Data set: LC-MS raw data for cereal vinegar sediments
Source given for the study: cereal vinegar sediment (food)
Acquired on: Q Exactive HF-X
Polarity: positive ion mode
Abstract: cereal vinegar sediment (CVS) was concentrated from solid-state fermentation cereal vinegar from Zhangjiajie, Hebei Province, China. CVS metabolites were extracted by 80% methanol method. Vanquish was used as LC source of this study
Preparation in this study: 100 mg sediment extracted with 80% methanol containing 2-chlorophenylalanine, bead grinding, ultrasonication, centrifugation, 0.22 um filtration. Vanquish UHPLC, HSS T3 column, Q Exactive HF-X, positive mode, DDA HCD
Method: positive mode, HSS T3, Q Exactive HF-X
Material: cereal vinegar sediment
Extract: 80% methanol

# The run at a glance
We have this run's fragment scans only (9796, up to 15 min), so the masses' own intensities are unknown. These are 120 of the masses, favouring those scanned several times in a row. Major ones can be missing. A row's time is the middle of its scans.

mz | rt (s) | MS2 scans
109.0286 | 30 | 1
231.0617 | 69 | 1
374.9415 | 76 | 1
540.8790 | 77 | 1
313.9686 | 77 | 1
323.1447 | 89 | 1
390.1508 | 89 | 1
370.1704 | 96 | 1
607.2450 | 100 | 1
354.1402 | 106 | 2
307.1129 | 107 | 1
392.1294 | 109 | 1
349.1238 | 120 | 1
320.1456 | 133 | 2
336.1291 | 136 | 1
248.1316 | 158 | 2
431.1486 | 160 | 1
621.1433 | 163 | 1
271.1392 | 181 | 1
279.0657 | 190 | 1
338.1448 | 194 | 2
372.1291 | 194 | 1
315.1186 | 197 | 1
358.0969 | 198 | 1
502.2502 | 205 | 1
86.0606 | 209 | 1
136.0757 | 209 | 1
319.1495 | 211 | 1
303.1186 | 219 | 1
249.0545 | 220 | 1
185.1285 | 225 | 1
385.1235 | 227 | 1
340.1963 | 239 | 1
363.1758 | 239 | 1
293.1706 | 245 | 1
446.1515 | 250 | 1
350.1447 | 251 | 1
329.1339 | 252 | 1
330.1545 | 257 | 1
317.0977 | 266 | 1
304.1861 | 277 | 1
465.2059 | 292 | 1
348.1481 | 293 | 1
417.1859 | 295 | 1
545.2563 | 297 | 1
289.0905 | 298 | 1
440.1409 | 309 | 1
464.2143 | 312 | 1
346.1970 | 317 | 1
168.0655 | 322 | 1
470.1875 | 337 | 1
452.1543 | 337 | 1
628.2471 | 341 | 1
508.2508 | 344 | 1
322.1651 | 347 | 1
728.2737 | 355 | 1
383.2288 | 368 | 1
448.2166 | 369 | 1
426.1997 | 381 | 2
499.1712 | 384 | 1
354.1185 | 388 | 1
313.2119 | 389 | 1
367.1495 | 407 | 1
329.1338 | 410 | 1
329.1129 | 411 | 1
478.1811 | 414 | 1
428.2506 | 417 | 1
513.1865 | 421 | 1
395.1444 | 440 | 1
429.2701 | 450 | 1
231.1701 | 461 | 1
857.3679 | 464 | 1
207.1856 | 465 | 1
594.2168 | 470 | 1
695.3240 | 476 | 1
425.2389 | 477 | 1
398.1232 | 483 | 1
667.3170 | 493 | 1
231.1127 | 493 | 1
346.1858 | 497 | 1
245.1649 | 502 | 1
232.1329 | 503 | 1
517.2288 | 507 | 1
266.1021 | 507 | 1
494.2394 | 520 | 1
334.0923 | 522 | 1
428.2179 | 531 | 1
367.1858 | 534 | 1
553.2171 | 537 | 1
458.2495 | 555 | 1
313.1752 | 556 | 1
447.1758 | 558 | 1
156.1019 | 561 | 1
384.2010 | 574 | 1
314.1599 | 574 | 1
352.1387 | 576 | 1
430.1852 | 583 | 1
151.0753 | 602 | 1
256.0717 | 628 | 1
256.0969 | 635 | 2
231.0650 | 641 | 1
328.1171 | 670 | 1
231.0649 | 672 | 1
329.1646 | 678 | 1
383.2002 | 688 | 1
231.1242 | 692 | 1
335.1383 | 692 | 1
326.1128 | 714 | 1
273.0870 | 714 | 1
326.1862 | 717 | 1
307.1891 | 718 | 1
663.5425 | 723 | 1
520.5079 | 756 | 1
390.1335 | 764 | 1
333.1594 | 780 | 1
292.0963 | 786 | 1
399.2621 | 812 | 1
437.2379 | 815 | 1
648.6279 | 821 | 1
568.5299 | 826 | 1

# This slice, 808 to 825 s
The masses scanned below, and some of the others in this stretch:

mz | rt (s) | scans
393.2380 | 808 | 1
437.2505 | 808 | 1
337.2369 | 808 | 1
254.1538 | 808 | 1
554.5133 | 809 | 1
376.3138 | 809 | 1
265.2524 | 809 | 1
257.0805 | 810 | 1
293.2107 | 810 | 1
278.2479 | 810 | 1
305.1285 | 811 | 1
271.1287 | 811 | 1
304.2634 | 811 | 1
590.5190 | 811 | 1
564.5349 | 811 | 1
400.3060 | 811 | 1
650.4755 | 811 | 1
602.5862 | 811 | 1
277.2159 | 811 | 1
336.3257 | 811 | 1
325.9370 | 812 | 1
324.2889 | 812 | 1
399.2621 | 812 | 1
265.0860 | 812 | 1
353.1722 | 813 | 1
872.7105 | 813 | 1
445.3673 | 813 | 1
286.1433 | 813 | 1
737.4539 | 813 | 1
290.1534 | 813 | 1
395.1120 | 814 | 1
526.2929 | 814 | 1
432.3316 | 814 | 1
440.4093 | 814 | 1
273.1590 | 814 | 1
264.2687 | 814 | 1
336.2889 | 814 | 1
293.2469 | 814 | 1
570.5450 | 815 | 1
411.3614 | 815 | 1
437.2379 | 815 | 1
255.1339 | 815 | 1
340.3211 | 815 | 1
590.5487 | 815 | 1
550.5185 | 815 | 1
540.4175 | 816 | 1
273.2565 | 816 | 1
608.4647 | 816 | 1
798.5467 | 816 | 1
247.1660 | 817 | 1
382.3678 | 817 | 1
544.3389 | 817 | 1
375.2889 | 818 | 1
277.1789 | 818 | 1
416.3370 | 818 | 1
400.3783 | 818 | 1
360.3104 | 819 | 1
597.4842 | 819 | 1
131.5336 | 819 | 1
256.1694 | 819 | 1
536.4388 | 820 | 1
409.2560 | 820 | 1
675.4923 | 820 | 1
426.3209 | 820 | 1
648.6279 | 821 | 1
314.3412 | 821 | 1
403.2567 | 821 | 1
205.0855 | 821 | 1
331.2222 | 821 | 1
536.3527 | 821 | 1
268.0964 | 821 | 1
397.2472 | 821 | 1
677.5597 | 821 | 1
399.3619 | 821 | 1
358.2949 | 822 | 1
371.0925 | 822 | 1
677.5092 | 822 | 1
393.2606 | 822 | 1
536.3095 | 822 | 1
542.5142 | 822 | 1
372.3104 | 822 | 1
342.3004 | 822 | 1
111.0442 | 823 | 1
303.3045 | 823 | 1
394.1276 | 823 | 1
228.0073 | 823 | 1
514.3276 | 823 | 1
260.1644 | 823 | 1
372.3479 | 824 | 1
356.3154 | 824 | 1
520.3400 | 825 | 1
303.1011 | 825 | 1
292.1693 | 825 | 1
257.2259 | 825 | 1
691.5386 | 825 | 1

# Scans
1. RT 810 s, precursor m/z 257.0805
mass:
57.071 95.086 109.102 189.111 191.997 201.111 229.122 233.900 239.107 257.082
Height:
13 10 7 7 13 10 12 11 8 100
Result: By mass alone: 95.086 C7H11+.

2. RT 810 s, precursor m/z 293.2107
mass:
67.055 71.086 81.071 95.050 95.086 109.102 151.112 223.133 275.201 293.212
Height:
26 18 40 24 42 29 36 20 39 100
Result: Ion formula C18H29O3+; adduct and structure open. Likely class: Fatty Acyls.
Annotated peaks: 293.212 C18H29O3+ precursor; 275.201 C18H27O2+ loss of H2O; 223.133 C13H19O3+ loss of C5H10; 151.112 C10H15O+; 109.102 C8H13+; 95.086 C7H11+; 95.050 C6H7O+; 81.071 C6H9+; 71.086 C5H11+; 67.055 C5H7+

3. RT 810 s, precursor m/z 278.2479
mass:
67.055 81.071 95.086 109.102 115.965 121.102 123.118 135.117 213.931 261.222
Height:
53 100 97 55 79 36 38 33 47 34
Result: Ion formula C18H32NO+; adduct and structure open.
Annotated peaks: 261.222 C18H29O+ loss of NH3; 135.117 C10H15+; 123.118 C9H15+; 121.102 C9H13+; 109.102 C8H13+; 95.086 C7H11+; 81.071 C6H9+; 67.055 C5H7+

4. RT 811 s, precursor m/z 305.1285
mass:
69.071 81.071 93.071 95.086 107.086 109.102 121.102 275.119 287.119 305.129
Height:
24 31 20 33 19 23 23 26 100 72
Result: Best ion formula, uncertain: C19H17N2O2+.
Annotated peaks: 305.129 C19H17N2O2+ precursor; 287.119 C19H15N2O+ loss of H2O; 275.119 C18H15N2O+ loss of CH2O; 107.086 C8H11+; 95.086 C7H11+; 93.071 C7H9+; 81.071 C6H9+; 69.071 C5H9+

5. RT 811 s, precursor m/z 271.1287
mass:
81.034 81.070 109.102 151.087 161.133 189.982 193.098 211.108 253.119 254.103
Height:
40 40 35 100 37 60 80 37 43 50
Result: Best ion formula, uncertain: C12H19N2O5+.
Annotated peaks: 254.103 C12H16NO5+ loss of NH3; 253.119 C12H17N2O4+ loss of H2O; 211.108 C10H15N2O3+ loss of C2H4O2; 193.098 C10H13N2O2+ loss of C2H6O3; 151.087 C8H11N2O+; 109.102 C8H13+; 81.070 C6H9+; 81.034 C5H5O+

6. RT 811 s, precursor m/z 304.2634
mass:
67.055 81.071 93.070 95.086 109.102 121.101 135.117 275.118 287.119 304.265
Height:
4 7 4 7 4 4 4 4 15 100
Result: Ion formula C20H34NO+; adduct and structure open.
Annotated peaks: 304.265 C20H34NO+ precursor; 135.117 C10H15+; 121.101 C9H13+; 109.102 C8H13+; 95.086 C7H11+; 93.070 C7H9+; 81.071 C6H9+; 67.055 C5H7+

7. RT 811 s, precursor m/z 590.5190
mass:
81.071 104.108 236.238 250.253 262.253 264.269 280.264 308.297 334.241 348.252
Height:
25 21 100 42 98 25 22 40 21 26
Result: By mass alone: 104.108 C5H14NO+, 81.071 C6H9+. Possible markers: 104.108 (choline).

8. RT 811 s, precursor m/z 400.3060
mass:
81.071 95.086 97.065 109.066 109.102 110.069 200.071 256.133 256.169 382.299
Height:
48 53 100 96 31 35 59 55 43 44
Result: Best ion formula, uncertain: C22H42NO5+.
Annotated peaks: 109.102 C8H13+; 109.066 C7H9O+; 97.065 C6H9O+; 95.086 C7H11+; 81.071 C6H9+

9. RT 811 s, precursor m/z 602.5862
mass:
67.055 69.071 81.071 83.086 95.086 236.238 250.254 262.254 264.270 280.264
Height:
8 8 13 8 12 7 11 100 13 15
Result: A weak lead: Cer 40:2;O2, C40H77NO3, [M+H-H2O]+.
Annotated peaks: 280.264 C18H34NO+; 264.270 C18H34N+; 262.254 C18H32N+; 250.254 C17H32N+; 236.238 C16H30N+; 95.086 C7H11+; 83.086 C6H11+; 81.071 C6H9+; 69.071 C5H9+; 67.055 C5H7+

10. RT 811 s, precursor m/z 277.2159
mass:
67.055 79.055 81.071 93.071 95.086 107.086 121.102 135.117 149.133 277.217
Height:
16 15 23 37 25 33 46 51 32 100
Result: Ion formula C18H29O2+; adduct and structure open.
Annotated peaks: 277.217 C18H29O2+ precursor; 149.133 C11H17+; 135.117 C10H15+; 121.102 C9H13+; 107.086 C8H11+; 95.086 C7H11+; 93.071 C7H9+; 81.071 C6H9+; 79.055 C6H7+; 67.055 C5H7+

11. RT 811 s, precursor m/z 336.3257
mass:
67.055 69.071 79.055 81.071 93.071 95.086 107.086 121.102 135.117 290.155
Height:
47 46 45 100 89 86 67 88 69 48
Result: Ion formula C22H42NO+; adduct and structure open.
Annotated peaks: 135.117 C10H15+; 121.102 C9H13+; 107.086 C8H11+; 95.086 C7H11+; 93.071 C7H9+; 81.071 C6H9+; 79.055 C6H7+; 69.071 C5H9+; 67.055 C5H7+

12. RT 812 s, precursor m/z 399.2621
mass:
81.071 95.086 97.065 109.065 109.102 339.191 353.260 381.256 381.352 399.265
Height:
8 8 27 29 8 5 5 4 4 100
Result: By mass alone: 109.102 C8H13+, 109.065 C7H9O+, 97.065 C6H9O+, 95.086 C7H11+, 81.071 C6H9+.

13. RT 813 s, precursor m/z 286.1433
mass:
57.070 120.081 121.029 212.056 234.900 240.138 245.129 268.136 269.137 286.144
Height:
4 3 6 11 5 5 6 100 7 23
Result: Ion formula C17H20NO3+; adduct and structure open.

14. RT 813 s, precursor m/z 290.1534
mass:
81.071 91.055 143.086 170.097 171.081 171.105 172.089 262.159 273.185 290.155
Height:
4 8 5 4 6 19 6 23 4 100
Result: Candidate ion formulas, none certain: C20H20NO+, score 0.89. The first would be C20H19NO as [M+H]+. Under C20H20NO+: fragments: 262.159 C19H20N+, 171.081 C12H11O+, 170.097 C12H12N+, 143.086 C11H11+, 91.055 C7H7+, 81.071 C6H9+. Neutral losses: CO to 262.159.

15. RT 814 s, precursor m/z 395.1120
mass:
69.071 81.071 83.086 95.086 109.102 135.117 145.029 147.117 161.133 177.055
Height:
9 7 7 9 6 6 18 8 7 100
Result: Best ion formula, uncertain: C22H19O7+.
Annotated peaks: 177.055 C10H9O3+; 145.029 C9H5O2+; 95.086 C7H11+; 83.086 C6H11+; 81.071 C6H9+; 69.071 C5H9+

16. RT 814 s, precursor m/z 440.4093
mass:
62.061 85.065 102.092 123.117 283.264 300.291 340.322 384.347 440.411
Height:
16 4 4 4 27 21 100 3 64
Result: Ion C27H54NO3+, likely [M+H]+ of C27H53NO3; structure open.
Structure candidates for C27H53NO3 [M+H]+, most likely first: 0.20 CCCCCCCCCCCCCCCC(=O)OCCN1C(C)(C)CC(O)CC1(C)C (in silico); 0.80 other
Annotated peaks: 440.411 C27H54NO3+ precursor; 340.322 C21H42NO2+; 300.291 C18H38NO2+; 283.264 C18H35O2+; 123.117 C9H15+; 102.092 C5H12NO+; 85.065 C5H9O+; 62.061 C2H8NO+

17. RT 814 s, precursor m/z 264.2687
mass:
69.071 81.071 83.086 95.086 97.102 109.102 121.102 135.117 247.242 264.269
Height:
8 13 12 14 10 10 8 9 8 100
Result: Ion formula C18H34N+; adduct and structure open. Possibly formed in the source.
Annotated peaks: 264.269 C18H34N+ precursor; 247.242 C18H31+ loss of NH3; 135.117 C10H15+; 121.102 C9H13+; 109.102 C8H13+; 97.102 C7H13+; 95.086 C7H11+; 83.086 C6H11+; 81.071 C6H9+; 69.071 C5H9+

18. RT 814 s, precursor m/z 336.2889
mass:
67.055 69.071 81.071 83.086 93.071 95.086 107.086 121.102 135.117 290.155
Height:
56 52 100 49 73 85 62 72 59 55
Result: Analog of rosiptor (C=C1CCC2C(CN)C(C3(C)CCC(O)CC3CO)CCC12C); mass difference +14.0157, +CH2. That gives C21H37NO2 ([M+H]+). Probably one more CH2 (methylated form or homolog); the site is not known. The link is tentative.
Annotated peaks: 135.117 C10H15+; 121.102 C9H13+; 107.086 C8H11+; 95.086 C7H11+; 93.071 C7H9+; 83.086 C6H11+; 81.071 C6H9+; 69.071 C5H9+; 67.055 C5H7+

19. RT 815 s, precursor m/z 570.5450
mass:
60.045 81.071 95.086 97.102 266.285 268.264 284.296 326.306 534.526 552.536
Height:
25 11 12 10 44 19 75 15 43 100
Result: Ion C35H72NO4+, likely [M+H]+ of C35H71NO4; structure open.
Annotated peaks: 552.536 C35H70NO3+ loss of H2O; 534.526 C35H68NO2+ loss of 2 H2O; 326.306 C20H40NO2+; 284.296 C18H38NO+; 268.264 C17H34NO+; 266.285 C18H36N+; 97.102 C7H13+; 95.086 C7H11+; 81.071 C6H9+; 60.045 C2H6NO+

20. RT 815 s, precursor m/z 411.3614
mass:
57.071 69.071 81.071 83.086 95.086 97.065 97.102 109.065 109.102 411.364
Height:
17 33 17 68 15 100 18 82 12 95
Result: Ion C29H47O+, likely [M+H]+ of C29H46O; structure open. Likely class: Steroids and steroid derivatives.
Structure candidates for C29H46O [M+H]+, most likely first: 0.21 Stigmasta-4,22-dien-3-one, CCC(C=CC(C)C1CCC2C3CCC4=CC(=O)CCC4(C)C3CCC12C)C(C)C; 0.03 C=C(CCC(C)C1CCC2C3CCC4=CC(=O)CCC4(C)C3CCC12C)C(C)CC; 0.76 other
Annotated peaks: 411.364 C29H47O+ precursor; 109.102 C8H13+; 109.065 C7H9O+; 97.102 C7H13+; 97.065 C6H9O+; 95.086 C7H11+; 83.086 C6H11+; 81.071 C6H9+; 69.071 C5H9+; 57.071 C4H9+

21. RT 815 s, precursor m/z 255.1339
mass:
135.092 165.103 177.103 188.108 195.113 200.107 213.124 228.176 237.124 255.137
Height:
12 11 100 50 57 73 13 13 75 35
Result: Ion C12H19N2O4+, likely [M+H]+ of C12H18N2O4; structure open.
Annotated peaks: 255.137 C12H19N2O4+ precursor; 237.124 C12H17N2O3+ loss of H2O; 213.124 C10H17N2O3+ loss of C2H2O; 195.113 C10H15N2O2+ loss of C2H4O2; 177.103 C10H13N2O+ loss of C2H6O3; 165.103 C9H13N2O+ loss of C3H6O3; 135.092 C8H11N2+

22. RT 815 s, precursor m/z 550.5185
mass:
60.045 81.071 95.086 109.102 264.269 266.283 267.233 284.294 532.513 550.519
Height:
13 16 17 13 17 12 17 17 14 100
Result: By mass alone: 109.102 C8H13+, 95.086 C7H11+, 81.071 C6H9+, 60.045 C2H6NO+.

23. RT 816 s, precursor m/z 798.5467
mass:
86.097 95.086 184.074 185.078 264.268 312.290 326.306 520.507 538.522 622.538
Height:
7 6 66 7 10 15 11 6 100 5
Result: Ion C40H81NO12P+, likely [M+H]+ of C40H80NO12P; structure open. Likely class: Sphingolipids.
Annotated peaks: 538.522 C34H68NO3+; 326.306 C20H40NO2+; 312.290 C19H38NO2+; 184.074 C5H15NO4P+; 95.086 C7H11+; 86.097 C5H12N+

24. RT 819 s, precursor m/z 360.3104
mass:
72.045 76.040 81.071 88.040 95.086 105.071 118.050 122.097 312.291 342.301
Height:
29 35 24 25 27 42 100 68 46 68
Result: Ion C20H42NO4+, likely [M+H]+ of C20H41NO4; structure open. Likely class: Carboxylic acids and derivatives.
Structure candidates for C20H41NO4 [M+H]+, most likely first: 0.17 CCCCCCCCCCCCCCCC(O)C(CO)NCC(=O)O (in silico); 0.83 other
Annotated peaks: 342.301 C20H40NO3+ loss of H2O; 312.291 C19H38NO2+ loss of CH4O2; 122.097 C8H12N+; 118.050 C4H8NO3+; 105.071 C8H9+; 95.086 C7H11+; 88.040 C3H6NO2+; 81.071 C6H9+; 76.040 C2H6NO2+; 72.045 C3H6NO+

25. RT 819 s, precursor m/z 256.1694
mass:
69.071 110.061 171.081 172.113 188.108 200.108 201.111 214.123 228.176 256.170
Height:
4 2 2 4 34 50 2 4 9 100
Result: Ion formula C17H22NO+; adduct and structure open.
Annotated peaks: 256.170 C17H22NO+ precursor; 228.176 C16H22N+ loss of CO; 214.123 C14H16NO+ loss of C3H6; 200.108 C13H14NO+ loss of C4H8; 188.108 C12H14NO+ loss of C5H8; 172.113 C12H14N+ loss of C5H8O; 171.081 C12H11O+ loss of C5H11N; 110.061 C6H8NO+; 69.071 C5H9+

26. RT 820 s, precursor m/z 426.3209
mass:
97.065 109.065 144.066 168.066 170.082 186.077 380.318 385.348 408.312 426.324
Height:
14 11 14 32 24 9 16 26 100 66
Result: Ion formula C24H44NO5+; adduct and structure open.
Annotated peaks: 426.324 C24H44NO5+ precursor; 408.312 C24H42NO4+ loss of H2O; 380.318 C23H42NO3+ loss of CH2O2; 186.077 C8H12NO4+; 170.082 C8H12NO3+; 168.066 C8H10NO3+; 144.066 C6H10NO3+; 109.065 C7H9O+; 97.065 C6H9O+

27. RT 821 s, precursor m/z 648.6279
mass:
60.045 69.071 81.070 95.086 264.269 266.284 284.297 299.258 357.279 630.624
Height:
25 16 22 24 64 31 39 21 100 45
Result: Level 3: Cer 18:1;O2/24:1 | C42H81NO3 | [M+H]+. Double-bond positions are not determined.
Annotated peaks: 299.258 C18H35O3+; 284.297 C18H38NO+; 266.284 C18H36N+; 264.269 C18H34N+; 95.086 C7H11+; 81.070 C6H9+; 69.071 C5H9+; 60.045 C2H6NO+

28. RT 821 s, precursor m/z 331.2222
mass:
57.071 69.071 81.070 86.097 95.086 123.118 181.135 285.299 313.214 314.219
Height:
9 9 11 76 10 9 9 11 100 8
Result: Level 4: C16H30N2O5 | [M+H]+.
Annotated peaks: 313.214 C16H29N2O4+ loss of H2O; 181.135 C10H17N2O+; 123.118 C9H15+; 95.086 C7H11+; 86.097 C5H12N+; 81.070 C6H9+; 69.071 C5H9+; 57.071 C4H9+

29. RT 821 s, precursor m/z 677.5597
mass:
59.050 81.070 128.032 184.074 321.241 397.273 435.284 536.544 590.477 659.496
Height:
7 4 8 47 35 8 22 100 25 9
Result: Neutral losses: C2H8NO4P to 536.544. By mass alone: 59.050 C3H7O+.

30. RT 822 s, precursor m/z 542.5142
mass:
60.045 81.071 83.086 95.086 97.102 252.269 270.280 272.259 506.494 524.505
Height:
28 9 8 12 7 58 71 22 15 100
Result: Ion C33H68NO4+, likely [M+H]+ of C33H67NO4; structure open. Likely class: Sphingolipids.
Annotated peaks: 524.505 C33H66NO3+ loss of H2O; 506.494 C33H64NO2+ loss of 2 H2O; 272.259 C16H34NO2+; 270.280 C17H36NO+; 252.269 C17H34N+; 97.102 C7H13+; 95.086 C7H11+; 83.086 C6H11+; 81.071 C6H9+; 60.045 C2H6NO+

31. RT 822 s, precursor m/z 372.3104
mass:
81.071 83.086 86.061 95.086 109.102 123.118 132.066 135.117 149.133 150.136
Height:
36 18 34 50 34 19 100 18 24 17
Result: Ion formula C21H42NO4+; adduct and structure open. Likely class: Carboxylic acids and derivatives.
Annotated peaks: 149.133 C11H17+; 135.117 C10H15+; 132.066 C5H10NO3+; 123.118 C9H15+; 109.102 C8H13+; 95.086 C7H11+; 86.061 C4H8NO+; 83.086 C6H11+; 81.071 C6H9+

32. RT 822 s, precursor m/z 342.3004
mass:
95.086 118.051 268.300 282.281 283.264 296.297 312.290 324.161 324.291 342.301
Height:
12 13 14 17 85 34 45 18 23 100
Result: Comes out with scan 24, and together they fit one molecule, C20H41NO4, as [M+H]+ there and [M+H-H2O]+ here. The ion is then C20H40NO3+.
Annotated peaks: 342.301 C20H40NO3+ precursor; 324.291 C20H38NO2+ loss of H2O; 312.290 C19H38NO2+ loss of CH2O; 296.297 C19H38NO+ loss of CH2O2; 283.264 C18H35O2+ loss of C2H5NO; 282.281 C18H36NO+ loss of C2H4O2; 268.300 C18H38N+ loss of C2H2O3; 118.051 C4H8NO3+; 95.086 C7H11+

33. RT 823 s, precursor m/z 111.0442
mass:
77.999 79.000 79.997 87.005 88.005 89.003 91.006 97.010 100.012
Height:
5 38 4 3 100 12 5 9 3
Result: Best ion formula, uncertain: C6H7O2+. This spectrum alone may not be enough to confirm it. Some main peaks are unassigned, so the spectrum may be mixed.

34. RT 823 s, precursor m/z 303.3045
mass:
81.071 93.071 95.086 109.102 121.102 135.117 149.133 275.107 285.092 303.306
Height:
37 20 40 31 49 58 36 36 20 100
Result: Ion formula C22H39+; adduct and structure open.
Structure candidates for C22H40O [M+H-H2O]+, most likely first: 0.05 2-ethyl-3-[(2Z,5Z)-octadeca-2,5-dienyl]oxirane, CCCCCCCCCCCCC=CCC=CCC1OC1CC; 0.03 CCC=CCC=CCC=CC(O)CCCCCCCCCCC (in silico); 0.03 2-dodecyl-3-[(2Z,5Z)-octa-2,5-dienyl]oxirane, CCC=CCC=CCC1OC1CCCCCCCCCCCC; 0.89 other
Annotated peaks: 303.306 C22H39+ precursor; 149.133 C11H17+; 135.117 C10H15+; 121.102 C9H13+; 109.102 C8H13+; 95.086 C7H11+; 93.071 C7H9+; 81.071 C6H9+

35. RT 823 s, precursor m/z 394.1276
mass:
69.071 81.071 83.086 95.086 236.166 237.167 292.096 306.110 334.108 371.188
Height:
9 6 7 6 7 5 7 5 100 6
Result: Neutral losses: C2H4O2 to 334.108. By mass alone: 95.086 C7H11+, 83.086 C6H11+, 81.071 C6H9+, 69.071 C5H9+.

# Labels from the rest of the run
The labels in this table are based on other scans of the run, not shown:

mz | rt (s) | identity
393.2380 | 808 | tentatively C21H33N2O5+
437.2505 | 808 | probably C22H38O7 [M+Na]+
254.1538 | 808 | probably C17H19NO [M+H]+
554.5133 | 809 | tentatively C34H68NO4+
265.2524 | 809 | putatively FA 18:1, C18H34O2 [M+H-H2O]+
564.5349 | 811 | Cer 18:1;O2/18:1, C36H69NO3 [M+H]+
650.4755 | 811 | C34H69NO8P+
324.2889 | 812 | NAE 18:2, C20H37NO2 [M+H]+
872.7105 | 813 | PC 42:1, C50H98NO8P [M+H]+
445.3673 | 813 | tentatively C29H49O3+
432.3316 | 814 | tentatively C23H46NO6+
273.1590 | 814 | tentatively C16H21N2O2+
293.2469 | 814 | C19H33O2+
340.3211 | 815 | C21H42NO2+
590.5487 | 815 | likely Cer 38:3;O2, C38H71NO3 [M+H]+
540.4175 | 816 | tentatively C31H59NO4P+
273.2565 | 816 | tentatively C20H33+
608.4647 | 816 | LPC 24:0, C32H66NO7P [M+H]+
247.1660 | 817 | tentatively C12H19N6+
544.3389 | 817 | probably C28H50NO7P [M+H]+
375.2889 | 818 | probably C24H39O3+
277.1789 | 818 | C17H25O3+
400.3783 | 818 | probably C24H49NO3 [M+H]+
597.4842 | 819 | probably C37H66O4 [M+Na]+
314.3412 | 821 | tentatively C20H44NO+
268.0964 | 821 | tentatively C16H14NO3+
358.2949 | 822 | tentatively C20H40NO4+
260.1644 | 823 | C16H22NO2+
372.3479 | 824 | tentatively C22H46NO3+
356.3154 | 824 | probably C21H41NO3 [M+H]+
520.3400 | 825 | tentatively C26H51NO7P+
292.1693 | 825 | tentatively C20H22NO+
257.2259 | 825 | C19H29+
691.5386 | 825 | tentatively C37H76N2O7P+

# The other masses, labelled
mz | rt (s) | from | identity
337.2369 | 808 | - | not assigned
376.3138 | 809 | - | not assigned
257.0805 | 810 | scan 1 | not assigned
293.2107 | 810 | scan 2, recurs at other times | C18H29O3+ (perhaps background, or a peak's tail)
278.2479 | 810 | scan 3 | C18H32NO+
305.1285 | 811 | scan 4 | tentatively C19H17N2O2+
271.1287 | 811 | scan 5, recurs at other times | tentatively C12H19N2O5+ (perhaps background, or a peak's tail)
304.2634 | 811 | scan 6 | C20H34NO+
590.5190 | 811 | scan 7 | not assigned
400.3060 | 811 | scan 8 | tentatively C22H42NO5+
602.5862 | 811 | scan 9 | tentatively Cer 40:2;O2, C40H77NO3 [M+H-H2O]+
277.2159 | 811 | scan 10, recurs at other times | C18H29O2+ (perhaps background, or a peak's tail)
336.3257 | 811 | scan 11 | C22H42NO+
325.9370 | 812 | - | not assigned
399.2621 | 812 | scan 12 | not assigned
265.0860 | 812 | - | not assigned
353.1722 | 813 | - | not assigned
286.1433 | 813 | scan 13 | probably C17H20NO3+
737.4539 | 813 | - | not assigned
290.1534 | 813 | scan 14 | not assigned
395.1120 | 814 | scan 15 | tentatively C22H19O7+
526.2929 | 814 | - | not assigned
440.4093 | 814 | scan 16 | probably C27H53NO3 [M+H]+
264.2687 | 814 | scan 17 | C18H34N+
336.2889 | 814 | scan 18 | probably C21H37NO2 [M+H]+
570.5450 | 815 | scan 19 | probably C35H71NO4 [M+H]+
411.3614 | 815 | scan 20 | probably C29H46O [M+H]+
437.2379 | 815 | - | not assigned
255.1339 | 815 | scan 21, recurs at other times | probably C12H18N2O4 [M+H]+ (perhaps background, or a peak's tail)
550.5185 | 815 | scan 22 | not assigned
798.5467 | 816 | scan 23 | probably C40H80NO12P [M+H]+
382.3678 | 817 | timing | probably [M+H-H2O]+ of the molecule that gives 400.3783 (C24H49NO3)
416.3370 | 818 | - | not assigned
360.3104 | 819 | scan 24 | probably C20H41NO4 [M+H]+
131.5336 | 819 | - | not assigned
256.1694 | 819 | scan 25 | C17H22NO+
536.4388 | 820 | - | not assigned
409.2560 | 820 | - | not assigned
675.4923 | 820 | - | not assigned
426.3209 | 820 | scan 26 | C24H44NO5+
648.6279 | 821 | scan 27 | Cer 18:1;O2/24:1, C42H81NO3 [M+H]+
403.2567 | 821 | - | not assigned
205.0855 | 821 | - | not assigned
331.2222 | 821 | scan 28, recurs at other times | probably C16H30N2O5 [M+H]+ (perhaps background, or a peak's tail)
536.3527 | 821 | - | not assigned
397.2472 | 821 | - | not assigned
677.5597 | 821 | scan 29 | not assigned
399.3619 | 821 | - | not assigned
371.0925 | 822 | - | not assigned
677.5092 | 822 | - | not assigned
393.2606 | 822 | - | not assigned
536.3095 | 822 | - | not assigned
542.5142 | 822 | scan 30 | probably C33H67NO4 [M+H]+
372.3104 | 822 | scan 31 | C21H42NO4+
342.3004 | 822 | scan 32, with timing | probably [M+H-H2O]+ of the molecule that gives 360.3104 (C20H41NO4)
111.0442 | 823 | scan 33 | tentatively C6H7O2+ (the spectrum may be mixed)
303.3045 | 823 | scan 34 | C22H39+
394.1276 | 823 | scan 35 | not assigned
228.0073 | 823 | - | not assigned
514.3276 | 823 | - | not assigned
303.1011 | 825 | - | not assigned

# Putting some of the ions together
- At 818 s, 2 masses probably come from one molecule, C24H49NO3: 400.3783 [M+H]+ and 382.3678 [M+H-H2O]+.
- At 819 s, 2 masses probably come from one molecule, C20H41NO4: 360.3104 [M+H]+ and 342.3004 [M+H-H2O]+.